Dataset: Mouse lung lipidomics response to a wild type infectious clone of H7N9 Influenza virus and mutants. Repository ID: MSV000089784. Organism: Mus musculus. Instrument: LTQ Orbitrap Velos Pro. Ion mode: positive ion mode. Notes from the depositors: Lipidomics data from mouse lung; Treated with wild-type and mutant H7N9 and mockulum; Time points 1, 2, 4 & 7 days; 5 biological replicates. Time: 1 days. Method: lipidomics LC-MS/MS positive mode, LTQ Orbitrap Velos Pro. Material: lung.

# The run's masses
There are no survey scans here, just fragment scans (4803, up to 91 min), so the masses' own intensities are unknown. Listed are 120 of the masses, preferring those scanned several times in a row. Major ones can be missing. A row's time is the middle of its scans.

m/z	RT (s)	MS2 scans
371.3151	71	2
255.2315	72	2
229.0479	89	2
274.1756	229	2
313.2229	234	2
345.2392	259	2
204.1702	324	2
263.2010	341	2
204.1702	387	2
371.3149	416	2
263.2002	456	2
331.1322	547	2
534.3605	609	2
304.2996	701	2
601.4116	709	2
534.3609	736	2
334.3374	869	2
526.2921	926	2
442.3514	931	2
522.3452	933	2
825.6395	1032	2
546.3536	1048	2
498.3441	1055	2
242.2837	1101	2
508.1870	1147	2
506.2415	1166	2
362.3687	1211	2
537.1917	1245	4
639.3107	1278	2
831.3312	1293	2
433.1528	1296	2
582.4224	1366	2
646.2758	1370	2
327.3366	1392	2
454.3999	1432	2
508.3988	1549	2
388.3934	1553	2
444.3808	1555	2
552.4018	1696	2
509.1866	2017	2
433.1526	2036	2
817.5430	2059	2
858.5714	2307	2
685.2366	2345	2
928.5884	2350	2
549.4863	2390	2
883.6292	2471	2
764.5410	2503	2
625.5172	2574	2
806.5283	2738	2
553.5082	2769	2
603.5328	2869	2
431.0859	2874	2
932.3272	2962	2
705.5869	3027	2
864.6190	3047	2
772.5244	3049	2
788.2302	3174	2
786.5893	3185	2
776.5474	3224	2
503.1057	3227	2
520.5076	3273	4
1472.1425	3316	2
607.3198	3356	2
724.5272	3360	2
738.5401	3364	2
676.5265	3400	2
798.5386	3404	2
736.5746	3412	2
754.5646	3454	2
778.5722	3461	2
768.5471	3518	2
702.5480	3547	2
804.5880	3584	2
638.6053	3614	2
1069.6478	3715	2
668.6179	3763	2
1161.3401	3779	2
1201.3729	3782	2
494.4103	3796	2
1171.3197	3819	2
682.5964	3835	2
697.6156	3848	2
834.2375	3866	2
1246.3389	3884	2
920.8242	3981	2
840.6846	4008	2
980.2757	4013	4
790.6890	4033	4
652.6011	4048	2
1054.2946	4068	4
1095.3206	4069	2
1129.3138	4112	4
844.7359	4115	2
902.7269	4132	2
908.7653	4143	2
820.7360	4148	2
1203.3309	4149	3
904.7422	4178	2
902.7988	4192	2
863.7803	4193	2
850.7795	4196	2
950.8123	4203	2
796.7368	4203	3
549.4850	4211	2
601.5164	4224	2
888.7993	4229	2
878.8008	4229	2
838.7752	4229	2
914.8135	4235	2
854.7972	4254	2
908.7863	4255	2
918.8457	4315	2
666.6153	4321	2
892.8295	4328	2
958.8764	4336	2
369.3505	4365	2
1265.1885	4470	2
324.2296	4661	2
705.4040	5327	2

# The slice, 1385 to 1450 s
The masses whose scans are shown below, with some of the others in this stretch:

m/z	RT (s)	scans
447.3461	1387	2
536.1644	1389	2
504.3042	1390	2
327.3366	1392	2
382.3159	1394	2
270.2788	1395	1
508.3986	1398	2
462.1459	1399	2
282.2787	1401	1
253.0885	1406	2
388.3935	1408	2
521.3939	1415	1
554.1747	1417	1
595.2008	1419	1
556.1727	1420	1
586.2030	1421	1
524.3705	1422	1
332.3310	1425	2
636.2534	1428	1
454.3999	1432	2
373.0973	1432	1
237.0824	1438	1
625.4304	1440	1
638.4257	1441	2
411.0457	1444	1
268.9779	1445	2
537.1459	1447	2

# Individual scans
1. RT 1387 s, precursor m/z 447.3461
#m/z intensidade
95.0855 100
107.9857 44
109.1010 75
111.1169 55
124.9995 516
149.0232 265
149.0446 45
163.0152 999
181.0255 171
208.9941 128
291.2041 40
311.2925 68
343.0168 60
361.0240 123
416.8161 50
Ion formula probably C28H47O4+. This scan alone may not settle the call. Some main peaks are unassigned, so the spectrum may be mixed.

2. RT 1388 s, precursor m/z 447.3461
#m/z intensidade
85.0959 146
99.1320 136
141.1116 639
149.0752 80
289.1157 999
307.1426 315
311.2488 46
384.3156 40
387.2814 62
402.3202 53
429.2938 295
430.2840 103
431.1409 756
Ion formula probably C28H47O4+. This scan alone may not settle the call. Some main peaks are unassigned, so the spectrum may be mixed.

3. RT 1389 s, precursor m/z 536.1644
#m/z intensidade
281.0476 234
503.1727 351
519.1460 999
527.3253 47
Likely siloxane background ion. This scan alone may not settle the call.

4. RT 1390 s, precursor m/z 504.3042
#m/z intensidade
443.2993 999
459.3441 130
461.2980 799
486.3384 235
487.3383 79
Composition C23H48NNaO7P+; not identified further. This scan alone may not settle the call.

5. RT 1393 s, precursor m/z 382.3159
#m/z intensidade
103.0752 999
Low-mass fragments fit 103.0752 C5H11O2+. No confident formula. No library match.

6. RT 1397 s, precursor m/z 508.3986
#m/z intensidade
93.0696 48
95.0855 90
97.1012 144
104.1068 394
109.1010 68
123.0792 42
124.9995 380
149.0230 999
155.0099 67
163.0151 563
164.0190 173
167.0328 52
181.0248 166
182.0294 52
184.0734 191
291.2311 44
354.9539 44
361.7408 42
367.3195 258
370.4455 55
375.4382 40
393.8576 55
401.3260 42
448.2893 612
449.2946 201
Low-mass fragments fit 109.1010 C8H13+, 104.1068 C5H14NO+, 97.1012 C7H13+, 95.0855 C7H11+. Commonly read as 104.1068 (choline), though other structures fit. No confident formula. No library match.

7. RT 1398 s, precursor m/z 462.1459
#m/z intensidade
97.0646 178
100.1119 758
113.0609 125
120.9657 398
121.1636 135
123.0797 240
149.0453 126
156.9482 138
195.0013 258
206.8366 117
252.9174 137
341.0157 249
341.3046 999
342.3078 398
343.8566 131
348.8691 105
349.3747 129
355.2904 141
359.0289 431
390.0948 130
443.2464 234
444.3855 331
Low-mass fragments fit 100.1119 C6H14N+, 97.0646 C6H9O+. No confident formula. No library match.

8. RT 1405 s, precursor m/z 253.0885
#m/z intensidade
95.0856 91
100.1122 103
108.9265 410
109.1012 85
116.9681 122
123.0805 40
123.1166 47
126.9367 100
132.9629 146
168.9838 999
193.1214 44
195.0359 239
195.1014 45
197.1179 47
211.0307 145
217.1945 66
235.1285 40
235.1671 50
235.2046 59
Low-mass fragments fit 109.1012 C8H13+, 95.0856 C7H11+. No confident formula. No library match.

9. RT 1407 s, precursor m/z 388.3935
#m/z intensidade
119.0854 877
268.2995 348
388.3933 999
Likely formula C27H50N ([M]+, ion C27H50N+). Class: Benzene and substituted derivatives.
Annotated peaks:
  119.0854 C9H11+
  268.2995 C18H38N+
  388.3933 C27H50N+ precursor

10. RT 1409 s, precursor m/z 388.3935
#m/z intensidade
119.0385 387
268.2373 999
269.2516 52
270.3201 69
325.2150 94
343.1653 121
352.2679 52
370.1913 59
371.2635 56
Composition C27H50N+; not identified further. This scan alone may not settle the call. Some main peaks are unassigned, so the spectrum may be mixed.

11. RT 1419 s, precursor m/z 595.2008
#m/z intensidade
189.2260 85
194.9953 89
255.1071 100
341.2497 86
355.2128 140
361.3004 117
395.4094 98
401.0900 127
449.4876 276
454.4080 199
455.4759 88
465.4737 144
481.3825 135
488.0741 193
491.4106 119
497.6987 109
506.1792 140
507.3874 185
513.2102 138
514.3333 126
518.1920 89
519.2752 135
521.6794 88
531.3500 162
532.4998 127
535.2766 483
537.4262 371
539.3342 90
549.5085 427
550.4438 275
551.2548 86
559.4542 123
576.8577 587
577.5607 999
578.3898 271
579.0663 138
Ion formula probably C28H35O14+. Some main peaks are unassigned, so the spectrum may be mixed.

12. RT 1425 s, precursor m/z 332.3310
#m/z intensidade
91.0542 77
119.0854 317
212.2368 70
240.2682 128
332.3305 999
[M]+ of C23H42N; a weak lead is dodecyl-[(4-ethylphenyl)methyl]-dimethylazanium, CCCCCCCCCCCC[N+](C)(C)Cc1ccc(CC)cc1 or something close to it. Class: Benzene and substituted derivatives.
Annotated peaks:
  91.0542 C7H7+
  119.0854 C9H11+
  212.2368 C14H30N+
  240.2682 C16H34N+ (C7H8 lost)
  332.3305 C23H42N+ precursor
Possible structures for C23H42N [M]+ (probability):
  dodecyl-[(4-ethylphenyl)methyl]-dimethylazanium, CCCCCCCCCCCC[N+](C)(C)Cc1ccc(CC)cc1: 0.40
  none of these: 0.60

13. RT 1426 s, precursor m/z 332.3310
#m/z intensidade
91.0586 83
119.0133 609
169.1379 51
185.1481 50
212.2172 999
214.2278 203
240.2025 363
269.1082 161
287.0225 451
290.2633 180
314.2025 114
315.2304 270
Composition C23H42N+; not identified further. This scan alone may not settle the call.

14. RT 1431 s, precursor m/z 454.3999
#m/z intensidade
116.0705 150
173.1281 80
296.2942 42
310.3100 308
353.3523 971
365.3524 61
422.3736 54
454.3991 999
Ion formula probably C26H52N3O3+.
Annotated peaks:
  116.0705 C5H10NO2+
  173.1281 C8H17N2O2+
  296.2942 C19H38NO+
  310.3100 C20H40NO+
  353.3523 C22H45N2O+
  365.3524 C23H45N2O+ (C3H7NO2 lost)
  422.3736 C25H48N3O2+ (CH4O lost)
  454.3991 C26H52N3O3+ precursor

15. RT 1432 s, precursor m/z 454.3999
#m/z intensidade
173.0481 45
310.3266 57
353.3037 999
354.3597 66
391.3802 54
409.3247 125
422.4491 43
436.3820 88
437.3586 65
Ion formula probably C26H52N3O3+. This scan alone may not settle the call.
Annotated peaks:
  353.3037 C22H41O3+

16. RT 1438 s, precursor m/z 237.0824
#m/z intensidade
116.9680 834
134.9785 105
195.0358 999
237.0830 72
Likely inorganic or metal-containing ion.

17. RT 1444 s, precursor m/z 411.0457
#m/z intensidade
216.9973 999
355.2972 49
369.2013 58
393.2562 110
Candidate ion formulas, none certain: C18H16ClO9+, score 0.23; C18H21BrClN2O2+, score 0.10. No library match.

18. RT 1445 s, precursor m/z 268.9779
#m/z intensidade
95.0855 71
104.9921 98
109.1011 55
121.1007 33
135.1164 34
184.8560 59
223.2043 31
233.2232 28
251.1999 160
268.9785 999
No confident formula. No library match.

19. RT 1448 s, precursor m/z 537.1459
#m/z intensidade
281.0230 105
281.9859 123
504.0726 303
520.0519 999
Likely siloxane background ion. This scan alone may not settle the call.

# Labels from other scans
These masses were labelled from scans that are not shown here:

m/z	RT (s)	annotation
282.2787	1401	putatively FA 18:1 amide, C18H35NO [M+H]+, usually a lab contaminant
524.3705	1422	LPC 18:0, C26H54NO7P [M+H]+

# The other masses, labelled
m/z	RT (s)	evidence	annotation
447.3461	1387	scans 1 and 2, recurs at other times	tentatively C28H47O4+ (the spectrum may be mixed) (perhaps background, or a peak's tail)
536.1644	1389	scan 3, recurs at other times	probably a siloxane background ion (perhaps background, or a peak's tail)
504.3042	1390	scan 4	probably C23H48NNaO7P+
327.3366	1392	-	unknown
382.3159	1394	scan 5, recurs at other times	unknown (perhaps background, or a peak's tail)
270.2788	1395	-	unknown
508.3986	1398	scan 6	unknown
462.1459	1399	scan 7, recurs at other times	unknown (perhaps background, or a peak's tail)
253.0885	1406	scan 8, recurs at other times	unknown (perhaps background, or a peak's tail)
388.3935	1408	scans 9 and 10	probably C27H50N [M]+
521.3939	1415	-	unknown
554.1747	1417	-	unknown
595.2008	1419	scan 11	tentatively C28H35O14+ (the spectrum may be mixed)
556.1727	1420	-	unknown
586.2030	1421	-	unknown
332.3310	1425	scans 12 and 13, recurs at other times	tentatively dodecyl-[(4-ethylphenyl)methyl]-dimethylazanium or an isomer, C23H42N [M]+, usually a lab contaminant (perhaps background, or a peak's tail)
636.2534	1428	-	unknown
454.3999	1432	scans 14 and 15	tentatively C26H52N3O3+
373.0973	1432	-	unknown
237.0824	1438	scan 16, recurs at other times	probably an inorganic or metal-containing ion (perhaps background, or a peak's tail)
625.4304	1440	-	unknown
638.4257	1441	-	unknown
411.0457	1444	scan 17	unknown
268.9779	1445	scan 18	unknown
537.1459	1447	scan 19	probably a siloxane background ion